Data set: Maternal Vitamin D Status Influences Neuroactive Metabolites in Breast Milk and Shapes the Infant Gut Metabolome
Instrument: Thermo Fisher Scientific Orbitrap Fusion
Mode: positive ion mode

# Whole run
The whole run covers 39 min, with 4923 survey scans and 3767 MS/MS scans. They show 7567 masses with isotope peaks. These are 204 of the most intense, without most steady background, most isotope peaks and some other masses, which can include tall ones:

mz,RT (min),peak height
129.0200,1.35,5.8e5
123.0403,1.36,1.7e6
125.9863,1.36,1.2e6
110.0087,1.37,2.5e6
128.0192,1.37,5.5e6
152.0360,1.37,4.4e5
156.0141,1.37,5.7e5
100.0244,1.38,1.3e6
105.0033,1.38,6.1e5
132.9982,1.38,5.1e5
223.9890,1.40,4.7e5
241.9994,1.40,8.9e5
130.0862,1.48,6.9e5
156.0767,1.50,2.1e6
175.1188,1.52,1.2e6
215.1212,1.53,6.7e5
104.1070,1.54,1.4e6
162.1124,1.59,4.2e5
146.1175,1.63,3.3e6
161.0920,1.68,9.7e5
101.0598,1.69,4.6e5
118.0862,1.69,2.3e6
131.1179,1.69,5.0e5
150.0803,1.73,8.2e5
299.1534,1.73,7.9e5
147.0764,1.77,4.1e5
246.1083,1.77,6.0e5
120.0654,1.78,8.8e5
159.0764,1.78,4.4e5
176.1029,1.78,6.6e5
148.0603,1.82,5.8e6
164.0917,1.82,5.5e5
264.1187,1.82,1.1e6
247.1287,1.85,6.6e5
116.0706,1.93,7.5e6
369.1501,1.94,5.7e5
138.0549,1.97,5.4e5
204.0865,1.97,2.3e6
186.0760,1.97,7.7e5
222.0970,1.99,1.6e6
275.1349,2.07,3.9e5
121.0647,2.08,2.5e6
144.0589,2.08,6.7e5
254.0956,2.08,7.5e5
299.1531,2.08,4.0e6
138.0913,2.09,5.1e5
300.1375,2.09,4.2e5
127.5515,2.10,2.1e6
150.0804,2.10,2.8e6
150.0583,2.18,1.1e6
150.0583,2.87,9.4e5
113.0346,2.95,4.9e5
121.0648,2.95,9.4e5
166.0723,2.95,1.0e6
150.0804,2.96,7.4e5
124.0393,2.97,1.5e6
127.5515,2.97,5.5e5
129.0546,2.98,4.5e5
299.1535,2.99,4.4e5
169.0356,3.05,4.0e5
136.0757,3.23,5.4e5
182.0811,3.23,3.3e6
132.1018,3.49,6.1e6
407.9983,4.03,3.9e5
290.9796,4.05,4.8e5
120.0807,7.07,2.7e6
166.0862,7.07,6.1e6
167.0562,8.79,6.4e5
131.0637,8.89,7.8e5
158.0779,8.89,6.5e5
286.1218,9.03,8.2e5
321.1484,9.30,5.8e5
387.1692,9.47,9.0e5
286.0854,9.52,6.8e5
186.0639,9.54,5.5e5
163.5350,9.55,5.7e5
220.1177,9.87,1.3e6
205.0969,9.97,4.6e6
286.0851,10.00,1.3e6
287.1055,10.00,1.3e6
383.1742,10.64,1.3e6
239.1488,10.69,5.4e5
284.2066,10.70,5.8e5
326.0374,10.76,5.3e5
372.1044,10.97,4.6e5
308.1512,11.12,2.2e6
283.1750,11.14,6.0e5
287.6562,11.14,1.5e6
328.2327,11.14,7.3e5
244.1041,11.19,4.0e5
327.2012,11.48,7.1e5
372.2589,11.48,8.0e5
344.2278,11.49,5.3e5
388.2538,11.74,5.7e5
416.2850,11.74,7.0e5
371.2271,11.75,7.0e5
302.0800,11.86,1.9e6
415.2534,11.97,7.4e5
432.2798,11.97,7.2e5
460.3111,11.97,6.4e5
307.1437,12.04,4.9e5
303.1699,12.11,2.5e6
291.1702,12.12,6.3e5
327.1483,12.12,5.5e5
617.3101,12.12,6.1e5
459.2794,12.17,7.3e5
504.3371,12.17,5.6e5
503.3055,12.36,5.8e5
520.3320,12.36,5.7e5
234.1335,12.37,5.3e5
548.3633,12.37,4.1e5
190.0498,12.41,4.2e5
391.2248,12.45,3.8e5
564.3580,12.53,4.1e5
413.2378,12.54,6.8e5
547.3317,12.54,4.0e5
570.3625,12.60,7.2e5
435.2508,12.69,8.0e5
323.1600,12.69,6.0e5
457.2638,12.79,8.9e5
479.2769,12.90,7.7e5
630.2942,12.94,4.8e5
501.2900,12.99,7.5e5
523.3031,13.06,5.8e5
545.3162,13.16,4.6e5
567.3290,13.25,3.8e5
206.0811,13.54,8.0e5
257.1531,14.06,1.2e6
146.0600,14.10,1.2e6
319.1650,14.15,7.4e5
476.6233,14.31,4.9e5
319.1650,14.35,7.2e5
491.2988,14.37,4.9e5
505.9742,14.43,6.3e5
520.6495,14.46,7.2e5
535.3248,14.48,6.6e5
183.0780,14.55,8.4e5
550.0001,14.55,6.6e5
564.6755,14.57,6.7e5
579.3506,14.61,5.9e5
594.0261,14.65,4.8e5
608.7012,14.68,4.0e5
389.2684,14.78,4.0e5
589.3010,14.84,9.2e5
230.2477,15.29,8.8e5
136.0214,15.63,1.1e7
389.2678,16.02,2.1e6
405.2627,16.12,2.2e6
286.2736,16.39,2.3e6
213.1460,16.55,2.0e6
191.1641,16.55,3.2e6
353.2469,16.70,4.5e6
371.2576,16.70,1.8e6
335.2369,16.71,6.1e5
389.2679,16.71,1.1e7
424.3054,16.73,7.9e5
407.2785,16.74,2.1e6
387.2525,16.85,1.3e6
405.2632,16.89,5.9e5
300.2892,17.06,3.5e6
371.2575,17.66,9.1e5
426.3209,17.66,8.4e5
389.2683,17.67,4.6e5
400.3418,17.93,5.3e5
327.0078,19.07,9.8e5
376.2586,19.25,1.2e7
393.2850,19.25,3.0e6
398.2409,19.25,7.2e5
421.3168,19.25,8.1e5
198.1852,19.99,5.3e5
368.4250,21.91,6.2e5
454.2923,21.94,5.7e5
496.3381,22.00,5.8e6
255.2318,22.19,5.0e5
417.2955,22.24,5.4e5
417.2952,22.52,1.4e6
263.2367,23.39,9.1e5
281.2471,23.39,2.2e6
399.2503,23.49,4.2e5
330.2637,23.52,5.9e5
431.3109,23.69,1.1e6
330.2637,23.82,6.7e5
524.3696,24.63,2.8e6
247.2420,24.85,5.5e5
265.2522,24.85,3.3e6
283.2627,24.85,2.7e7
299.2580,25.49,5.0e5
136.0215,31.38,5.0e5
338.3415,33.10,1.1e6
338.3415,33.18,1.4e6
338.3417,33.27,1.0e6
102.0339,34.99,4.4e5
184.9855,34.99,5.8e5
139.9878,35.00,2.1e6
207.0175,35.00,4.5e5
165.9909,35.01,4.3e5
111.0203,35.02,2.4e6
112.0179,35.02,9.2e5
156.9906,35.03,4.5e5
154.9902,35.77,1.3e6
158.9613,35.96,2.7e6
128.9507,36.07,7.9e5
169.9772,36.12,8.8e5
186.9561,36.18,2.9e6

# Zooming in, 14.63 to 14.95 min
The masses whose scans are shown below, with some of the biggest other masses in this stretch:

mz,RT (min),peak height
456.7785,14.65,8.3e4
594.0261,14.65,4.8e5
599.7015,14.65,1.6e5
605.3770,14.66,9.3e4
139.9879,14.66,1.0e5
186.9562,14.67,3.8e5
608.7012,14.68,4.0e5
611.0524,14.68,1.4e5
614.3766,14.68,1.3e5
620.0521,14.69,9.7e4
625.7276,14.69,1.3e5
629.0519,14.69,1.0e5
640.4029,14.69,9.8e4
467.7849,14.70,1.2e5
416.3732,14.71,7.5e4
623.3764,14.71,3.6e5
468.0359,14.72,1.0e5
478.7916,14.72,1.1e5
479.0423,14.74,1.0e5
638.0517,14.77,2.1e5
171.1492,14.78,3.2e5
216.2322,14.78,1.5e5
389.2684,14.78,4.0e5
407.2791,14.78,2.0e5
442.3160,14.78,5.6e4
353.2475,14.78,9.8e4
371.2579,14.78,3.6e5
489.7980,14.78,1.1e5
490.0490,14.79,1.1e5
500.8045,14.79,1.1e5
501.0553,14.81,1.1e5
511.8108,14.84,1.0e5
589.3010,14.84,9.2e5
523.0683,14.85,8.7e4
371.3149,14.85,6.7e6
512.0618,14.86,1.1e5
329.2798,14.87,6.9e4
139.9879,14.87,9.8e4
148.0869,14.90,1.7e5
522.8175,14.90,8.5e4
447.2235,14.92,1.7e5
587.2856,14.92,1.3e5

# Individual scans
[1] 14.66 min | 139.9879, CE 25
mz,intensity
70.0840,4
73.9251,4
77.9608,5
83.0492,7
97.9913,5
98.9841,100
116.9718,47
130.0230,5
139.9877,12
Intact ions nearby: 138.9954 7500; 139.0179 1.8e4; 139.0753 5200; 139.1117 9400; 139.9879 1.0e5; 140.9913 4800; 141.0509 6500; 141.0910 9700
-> Likely inorganic or metal-containing ion. A better scan would help confirm this.

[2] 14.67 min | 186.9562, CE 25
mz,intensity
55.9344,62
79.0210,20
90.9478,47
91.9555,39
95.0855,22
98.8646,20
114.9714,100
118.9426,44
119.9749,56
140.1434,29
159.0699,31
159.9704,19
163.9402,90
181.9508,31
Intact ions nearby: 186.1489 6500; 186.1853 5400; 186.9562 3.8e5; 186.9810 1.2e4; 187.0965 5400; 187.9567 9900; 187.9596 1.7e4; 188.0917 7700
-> Likely inorganic or metal-containing ion.

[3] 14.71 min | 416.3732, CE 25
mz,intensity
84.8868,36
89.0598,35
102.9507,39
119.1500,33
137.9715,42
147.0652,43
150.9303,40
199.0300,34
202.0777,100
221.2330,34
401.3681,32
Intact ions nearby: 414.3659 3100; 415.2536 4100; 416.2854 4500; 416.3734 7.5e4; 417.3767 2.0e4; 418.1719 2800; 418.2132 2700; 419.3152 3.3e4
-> Tentative composition C24H50NO4+. Much of the strong signal is not assigned to this ion.

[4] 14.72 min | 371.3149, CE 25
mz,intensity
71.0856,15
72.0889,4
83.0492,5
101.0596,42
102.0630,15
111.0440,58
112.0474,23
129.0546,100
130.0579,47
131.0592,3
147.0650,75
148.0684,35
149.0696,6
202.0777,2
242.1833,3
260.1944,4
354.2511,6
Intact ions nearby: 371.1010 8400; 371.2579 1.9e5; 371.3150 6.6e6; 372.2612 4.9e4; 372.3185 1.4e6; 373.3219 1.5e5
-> [M+H]+ of C22H42O4; best candidate, uncertain: Di(2-ethylhexyl) adipate, CCCCC(CC)COC(=O)CCCCC(=O)OCC(CC)CCCC. Class: Fatty Acyls.
Candidates for C22H42O4 [M+H]+, with the chance of each: Di(2-ethylhexyl) adipate, CCCCC(CC)COC(=O)CCCCC(=O)OCC(CC)CCCC 69%; none of these 31%
Annotated peaks: 71.0856 = C5H11+; 83.0492 = C5H7O+; 101.0596 = C5H9O2+; 111.0440 = C6H7O2+; 129.0546 = C6H9O3+; 147.0650 = C6H11O4+

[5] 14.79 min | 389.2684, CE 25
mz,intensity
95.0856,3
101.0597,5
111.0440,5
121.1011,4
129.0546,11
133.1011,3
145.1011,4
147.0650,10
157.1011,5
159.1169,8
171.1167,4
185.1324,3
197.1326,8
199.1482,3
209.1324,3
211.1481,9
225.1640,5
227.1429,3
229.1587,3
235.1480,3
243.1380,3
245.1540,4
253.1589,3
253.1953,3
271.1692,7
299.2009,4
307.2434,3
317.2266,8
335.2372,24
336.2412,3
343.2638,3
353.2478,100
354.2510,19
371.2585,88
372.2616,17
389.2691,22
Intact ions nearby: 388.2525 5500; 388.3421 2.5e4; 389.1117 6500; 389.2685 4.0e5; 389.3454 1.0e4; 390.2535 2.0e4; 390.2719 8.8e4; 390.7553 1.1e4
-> The ion is C24H37O4+. Class: Steroids and steroid derivatives.
Annotated peaks: 101.0597 = C5H9O2+; 111.0440 = C6H7O2+; 129.0546 = C6H9O3+; 145.1011 = C11H13+; 147.0650 = C6H11O4+; 157.1011 = C12H13+; 159.1169 = C12H15+; 197.1326 = C15H17+; 211.1481 = C16H19+; 225.1640 = C17H21+; 271.1692 = C18H23O2+; 317.2266 = C24H29+; 335.2372 = C24H31O+; 353.2478 = C24H33O2+; 371.2585 = C24H35O3+; 389.2691 = C24H37O4+ (precursor)

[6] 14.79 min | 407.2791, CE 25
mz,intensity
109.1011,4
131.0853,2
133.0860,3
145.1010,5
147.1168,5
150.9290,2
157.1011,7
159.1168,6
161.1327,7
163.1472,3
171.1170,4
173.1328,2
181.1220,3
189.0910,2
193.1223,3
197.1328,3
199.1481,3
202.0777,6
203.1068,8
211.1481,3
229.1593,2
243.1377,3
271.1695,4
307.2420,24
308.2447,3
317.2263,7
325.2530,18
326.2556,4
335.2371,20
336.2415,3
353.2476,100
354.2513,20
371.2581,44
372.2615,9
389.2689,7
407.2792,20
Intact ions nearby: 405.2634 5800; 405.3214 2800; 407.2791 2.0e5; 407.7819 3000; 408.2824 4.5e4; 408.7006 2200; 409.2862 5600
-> The ion is C24H39O5+.
Annotated peaks: 145.1010 = C11H13+; 147.1168 = C11H15+; 157.1011 = C12H13+; 159.1168 = C12H15+; 161.1327 = C12H17+; 203.1068 = C13H15O2+; 307.2420 = C23H31+; 317.2263 = C24H29+; 325.2530 = C23H33O+; 335.2371 = C24H31O+; 353.2476 = C24H33O2+; 371.2581 = C24H35O3+; 389.2689 = C24H37O4+; 407.2792 = C24H39O5+ (precursor)

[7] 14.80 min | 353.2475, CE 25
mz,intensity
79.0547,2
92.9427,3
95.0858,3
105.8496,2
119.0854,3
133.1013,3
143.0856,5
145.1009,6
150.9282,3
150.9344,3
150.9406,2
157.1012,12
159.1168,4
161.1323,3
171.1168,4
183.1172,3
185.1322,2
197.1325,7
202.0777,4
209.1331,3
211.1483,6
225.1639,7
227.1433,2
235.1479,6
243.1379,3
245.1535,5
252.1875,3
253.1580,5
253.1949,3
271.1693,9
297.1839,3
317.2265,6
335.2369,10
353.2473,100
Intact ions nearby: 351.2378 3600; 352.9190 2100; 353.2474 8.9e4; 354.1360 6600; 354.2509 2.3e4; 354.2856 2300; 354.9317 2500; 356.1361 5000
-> Elutes with scan 5, and together they fit one molecule, C24H36O4, as [M+H]+ there and [M+H-2H2O]+ here. So this ion is probably C24H33O2+.
Annotated peaks: 79.0547 = C6H7+; 95.0858 = C7H11+; 119.0854 = C9H11+; 133.1013 = C10H13+; 143.0856 = C11H11+; 145.1009 = C11H13+; 157.1012 = C12H13+; 159.1168 = C12H15+; 161.1323 = C12H17+; 171.1168 = C13H15+; 183.1172 = C14H15+; 185.1322 = C14H17+; 197.1325 = C15H17+; 209.1331 = C16H17+; 211.1483 = C16H19+; 225.1639 = C17H21+; 227.1433 = C16H19O+; 235.1479 = C18H19+; 243.1379 = C16H19O2+; 245.1535 = C16H21O2+; 252.1875 = C19H24+•; 253.1580 = C18H21O+; 253.1949 = C19H25+; 271.1693 = C18H23O2+; 297.1839 = C20H25O2+; 317.2265 = C24H29+; 335.2369 = C24H31O+; 353.2473 = C24H33O2+ (precursor)

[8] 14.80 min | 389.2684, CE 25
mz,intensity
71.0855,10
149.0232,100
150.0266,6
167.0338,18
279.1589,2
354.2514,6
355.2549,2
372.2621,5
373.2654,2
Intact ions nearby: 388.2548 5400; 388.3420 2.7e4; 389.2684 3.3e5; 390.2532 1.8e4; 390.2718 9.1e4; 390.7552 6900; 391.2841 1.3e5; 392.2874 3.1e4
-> Likely formula C24H36O4 ([M+H]+, ion C24H37O4+). Class: Benzene and substituted derivatives.
Candidates for C24H36O4 [M+H]+, with the chance of each: 2-O-(2-ethylcyclohexyl) 1-O-octyl benzene-1,2-dicarboxylate, CCCCCCCCOC(=O)c1ccccc1C(=O)OC1CCCCC1CC 7%; 2-[(E)-hexadec-8-enoxy]carbonylbenzoic acid, CCCCCCCC=CCCCCCCCOC(=O)c1ccccc1C(=O)O 6%; 4-O-(2-cyclohexylethyl) 1-O-octyl benzene-1,4-dicarboxylate, CCCCCCCCOC(=O)c1ccc(C(=O)OCCC2CCCCC2)cc1 3%; none of these 84%
Annotated peaks: 71.0855 = C5H11+; 149.0232 = C8H5O3+; 167.0338 = C8H7O4+

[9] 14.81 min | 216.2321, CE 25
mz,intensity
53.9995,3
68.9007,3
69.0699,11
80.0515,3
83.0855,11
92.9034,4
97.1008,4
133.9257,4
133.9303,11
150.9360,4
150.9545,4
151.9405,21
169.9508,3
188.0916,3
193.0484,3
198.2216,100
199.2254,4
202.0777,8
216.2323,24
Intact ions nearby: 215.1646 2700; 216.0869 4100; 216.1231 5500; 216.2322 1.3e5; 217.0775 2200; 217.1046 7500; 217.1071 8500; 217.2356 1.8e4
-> Tentative composition C13H30NO+. This spectrum alone may not be enough to confirm it.
Annotated peaks: 69.0699 = C5H9+; 83.0855 = C6H11+; 198.2216 = C13H28N+; 216.2323 = C13H30NO+ (precursor)

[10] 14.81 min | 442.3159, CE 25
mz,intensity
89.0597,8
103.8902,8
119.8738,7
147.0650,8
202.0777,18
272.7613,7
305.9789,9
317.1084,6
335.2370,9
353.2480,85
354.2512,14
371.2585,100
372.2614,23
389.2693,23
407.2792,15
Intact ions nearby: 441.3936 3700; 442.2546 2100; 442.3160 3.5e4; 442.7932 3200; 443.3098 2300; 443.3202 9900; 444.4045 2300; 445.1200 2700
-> Likely CC(CCC(=O)O)C1CCC2C3C(O)C(O)C4CC(O)CCC4(C)C3CC(O)C12C or a close isomer (C24H40O6, [M+NH4]+). Class: Steroids and steroid derivatives.
Candidates for C24H40O6 [M+NH4]+, with the chance of each: CC(CCC(=O)O)C1CCC2C3C(O)C(O)C4CC(O)CCC4(C)C3CC(O)C12C 47%; CC(CCC(=O)O)C1CCC2C3C(O)CC4(O)CC(O)CCC4(C)C3CC(O)C12C 4%; 2b-Hydroxycholate, CC(CCC(=O)O)C1CCC2C3C(O)CC4CC(O)C(O)CC4(C)C3CC(O)C12C 3%; none of these 46%
Annotated peaks: 147.0650 = C6H11O4+; 353.2480 = C24H33O2+; 371.2585 = C24H35O3+; 389.2693 = C24H37O4+; 407.2792 = C24H39O5+

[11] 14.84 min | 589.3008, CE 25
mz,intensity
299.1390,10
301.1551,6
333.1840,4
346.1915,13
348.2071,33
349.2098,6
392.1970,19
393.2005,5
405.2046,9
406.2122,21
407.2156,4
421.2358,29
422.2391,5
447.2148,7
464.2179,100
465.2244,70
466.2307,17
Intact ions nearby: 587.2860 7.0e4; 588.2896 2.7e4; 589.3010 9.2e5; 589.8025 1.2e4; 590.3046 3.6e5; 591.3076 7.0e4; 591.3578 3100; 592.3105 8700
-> Likely formula C33H40N4O6 ([M+H]+, ion C33H41N4O6+). Class: Tetrapyrroles and derivatives.
Candidates for C33H40N4O6 [M+H]+, with the chance of each: CC=C1C(=CC2=NC(=Cc3[nH]c(CC4NC(=O)C(CC)=C4C)c(C)c3CCC(=O)O)C(CCC(=O)O)=C2C)NC(=O)C1C (in silico) 13%; none of these 87%
Annotated peaks: 299.1390 = C17H19N2O3+; 301.1551 = C17H21N2O3+; 333.1840 = C23H25O2+; 346.1915 = C22H24N3O+; 348.2071 = C22H26N3O+; 392.1970 = C23H26N3O3+; 406.2122 = C24H28N3O3+; 464.2179 = C26H30N3O5+; 465.2244 = C26H31N3O5+•

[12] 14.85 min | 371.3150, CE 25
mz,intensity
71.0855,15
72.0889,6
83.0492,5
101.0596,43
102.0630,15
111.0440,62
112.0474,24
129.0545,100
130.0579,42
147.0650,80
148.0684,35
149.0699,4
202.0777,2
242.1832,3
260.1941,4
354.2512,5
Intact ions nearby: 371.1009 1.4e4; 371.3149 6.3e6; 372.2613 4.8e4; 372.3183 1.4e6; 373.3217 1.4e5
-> [M+H]+ of C22H42O4; best candidate, uncertain: Di(2-ethylhexyl) adipate, CCCCC(CC)COC(=O)CCCCC(=O)OCC(CC)CCCC.
Candidates for C22H42O4 [M+H]+, with the chance of each: Di(2-ethylhexyl) adipate, CCCCC(CC)COC(=O)CCCCC(=O)OCC(CC)CCCC 69%; none of these 31%
Annotated peaks: 71.0855 = C5H11+; 83.0492 = C5H7O+; 101.0596 = C5H9O2+; 111.0440 = C6H7O2+; 129.0545 = C6H9O3+; 147.0650 = C6H11O4+

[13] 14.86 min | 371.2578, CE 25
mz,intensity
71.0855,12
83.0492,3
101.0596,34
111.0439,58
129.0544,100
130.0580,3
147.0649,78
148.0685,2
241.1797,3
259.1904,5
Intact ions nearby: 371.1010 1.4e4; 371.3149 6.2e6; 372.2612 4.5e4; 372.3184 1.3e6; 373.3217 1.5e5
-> Appears at about the same time as scan 8, and together they fit one molecule, C24H36O4, as [M+H]+ there and [M+H-H2O]+ here. So this ion is probably C24H35O3+.
Annotated peaks: 71.0855 = C5H11+; 101.0596 = C5H9O2+; 111.0439 = C6H7O2+; 129.0544 = C6H9O3+

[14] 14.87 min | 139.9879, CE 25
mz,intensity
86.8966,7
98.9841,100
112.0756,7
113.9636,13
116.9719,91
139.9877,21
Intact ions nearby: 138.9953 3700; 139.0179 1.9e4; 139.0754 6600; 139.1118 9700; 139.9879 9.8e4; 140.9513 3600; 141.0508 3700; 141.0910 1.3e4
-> Likely inorganic or metal-containing ion.

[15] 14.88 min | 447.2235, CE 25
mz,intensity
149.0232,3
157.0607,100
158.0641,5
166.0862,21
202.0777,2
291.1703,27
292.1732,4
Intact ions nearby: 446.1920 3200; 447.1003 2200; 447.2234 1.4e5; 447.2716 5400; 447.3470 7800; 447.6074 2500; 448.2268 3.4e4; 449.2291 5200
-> Tentative formulas, best first: C22H31N4O6+, score 0.61. If right, neutral C22H30N4O6, [M+H]+. Under C22H31N4O6+: fragment formulas: 291.1703 C16H23N2O3+, 166.0862 C9H12NO2+, 157.0607 C6H9N2O3+. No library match.

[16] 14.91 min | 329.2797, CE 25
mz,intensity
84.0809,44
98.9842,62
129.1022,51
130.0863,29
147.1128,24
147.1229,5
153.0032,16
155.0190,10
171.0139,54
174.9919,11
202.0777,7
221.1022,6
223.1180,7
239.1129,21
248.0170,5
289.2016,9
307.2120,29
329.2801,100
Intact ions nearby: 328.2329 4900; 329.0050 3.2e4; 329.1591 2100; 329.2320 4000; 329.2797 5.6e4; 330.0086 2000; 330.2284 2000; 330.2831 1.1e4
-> Likely formula C18H36N2O3 ([M+H]+, ion C18H37N2O3+).

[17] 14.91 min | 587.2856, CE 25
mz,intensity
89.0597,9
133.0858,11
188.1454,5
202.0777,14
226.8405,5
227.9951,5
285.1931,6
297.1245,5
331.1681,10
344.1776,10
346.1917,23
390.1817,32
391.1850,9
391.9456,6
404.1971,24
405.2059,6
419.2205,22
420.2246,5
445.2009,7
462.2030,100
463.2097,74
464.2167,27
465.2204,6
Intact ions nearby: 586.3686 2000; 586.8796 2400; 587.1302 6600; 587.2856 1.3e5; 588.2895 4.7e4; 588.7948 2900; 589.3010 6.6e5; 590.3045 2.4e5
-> Likely formula C33H38N4O6 ([M+H]+, ion C33H39N4O6+). Class: Tetrapyrroles and derivatives.
Candidates for C33H38N4O6 [M+H]+, with the chance of each: C=CC1=C(C)C(=O)NC1=CC1=NC(=Cc2[nH]c(CC3NC(=O)C(CC)=C3C)c(C)c2CCC(=O)O)C(CCC(=O)O)=C1C (in silico) 12%; none of these 88%
Annotated peaks: 344.1776 = C24H24O2+•; 346.1917 = C22H24N3O+; 390.1817 = C23H24N3O3+; 404.1971 = C24H26N3O3+; 419.2205 = C27H31O4+; 445.2009 = C28H29O5+; 462.2030 = C26H28N3O5+; 464.2167 = C26H30N3O5+

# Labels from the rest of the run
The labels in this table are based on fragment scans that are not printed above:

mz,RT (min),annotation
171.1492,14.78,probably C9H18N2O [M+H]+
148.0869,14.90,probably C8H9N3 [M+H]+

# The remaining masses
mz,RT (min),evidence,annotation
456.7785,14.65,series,"probably an ethoxylated polymer, in a series with steps of C2H4O"
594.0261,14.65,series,"probably an ethoxylated polymer, in a series with steps of C2H4O"
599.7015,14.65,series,"probably an ethoxylated polymer, in a series with steps of C2H4O"
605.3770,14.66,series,"probably an ethoxylated polymer, in a series with steps of C2H4O"
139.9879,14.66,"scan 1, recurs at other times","probably an inorganic or metal-containing ion (perhaps background, or a peak's tail)"
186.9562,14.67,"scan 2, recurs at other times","probably an inorganic or metal-containing ion (perhaps background, or a peak's tail)"
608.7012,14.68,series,"probably an ethoxylated polymer, in a series with steps of C2H4O"
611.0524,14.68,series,"probably an ethoxylated polymer, in a series with steps of C2H4O"
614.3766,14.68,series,"probably an ethoxylated polymer, in a series with steps of C2H4O"
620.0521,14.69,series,"probably an ethoxylated polymer, in a series with steps of C2H4O"
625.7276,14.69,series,"probably an ethoxylated polymer, in a series with steps of C2H4O"
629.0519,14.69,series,"probably an ethoxylated polymer, in a series with steps of C2H4O"
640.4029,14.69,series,"probably an ethoxylated polymer, in a series with steps of C2H4O"
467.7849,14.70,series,"probably an ethoxylated polymer, in a series with steps of C2H4O"
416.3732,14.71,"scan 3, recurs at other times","tentatively C24H50NO4+ (the spectrum may be mixed) (perhaps background, or a peak's tail)"
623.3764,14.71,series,"probably an ethoxylated polymer, in a series with steps of C2H4O"
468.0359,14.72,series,"probably an ethoxylated polymer, in a series with steps of C2H4O"
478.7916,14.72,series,"probably an ethoxylated polymer, in a series with steps of C2H4O"
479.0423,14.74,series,"probably an ethoxylated polymer, in a series with steps of C2H4O"
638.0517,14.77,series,"probably an ethoxylated polymer, in a series with steps of C2H4O"
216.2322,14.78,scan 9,tentatively C13H30NO+
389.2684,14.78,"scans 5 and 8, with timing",probably [M+H-2H2O]+ of the molecule that gives 442.3160 (C24H40O6)
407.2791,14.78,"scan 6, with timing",probably [M+H-H2O]+ of the molecule that gives 442.3160 (C24H40O6)
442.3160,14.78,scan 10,"likely CC(CCC(=O)O)C1CCC2C3C(O)C(O)C4CC(O)CCC4(C)C3CC(O)C12C or an isomer, C24H40O6 [M+NH4]+"
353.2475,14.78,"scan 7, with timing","C24H33O2+, probably an in-source fragment of the molecule that gives 442.3160 (C24H40O6)"
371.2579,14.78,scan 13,probably C24H36O4 [M+H-H2O]+ (the spectrum may be mixed)
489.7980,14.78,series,"probably an ethoxylated polymer, in a series with steps of C2H4O"
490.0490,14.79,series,"probably an ethoxylated polymer, in a series with steps of C2H4O"
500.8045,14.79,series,"probably an ethoxylated polymer, in a series with steps of C2H4O"
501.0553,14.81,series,"probably an ethoxylated polymer, in a series with steps of C2H4O"
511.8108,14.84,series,"probably an ethoxylated polymer, in a series with steps of C2H4O"
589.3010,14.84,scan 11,probably C33H40N4O6 [M+H]+
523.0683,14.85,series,"probably an ethoxylated polymer, in a series with steps of C2H4O"
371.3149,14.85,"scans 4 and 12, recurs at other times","tentatively Di(2-ethylhexyl) adipate, C22H42O4 [M+H]+, usually a lab contaminant (perhaps background, or a peak's tail)"
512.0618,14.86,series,"probably an ethoxylated polymer, in a series with steps of C2H4O"
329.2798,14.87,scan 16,probably C18H36N2O3 [M+H]+
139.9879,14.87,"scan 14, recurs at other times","probably an inorganic or metal-containing ion (perhaps background, or a peak's tail)"
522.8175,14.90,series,"probably an ethoxylated polymer, in a series with steps of C2H4O"
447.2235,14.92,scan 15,not assigned
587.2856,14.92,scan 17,probably C33H38N4O6 [M+H]+

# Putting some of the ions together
- At 14.78 min, 4 masses probably come from one molecule, likely CC(CCC(=O)O)C1CCC2C3C(O)C(O)C4CC(O)CCC4(C)C3CC(O)C12C or an isomer (C24H40O6): 442.3160 [M+NH4]+, 407.2791 [M+H-H2O]+, 389.2684 [M+H-2H2O]+ and 353.2475 fragment.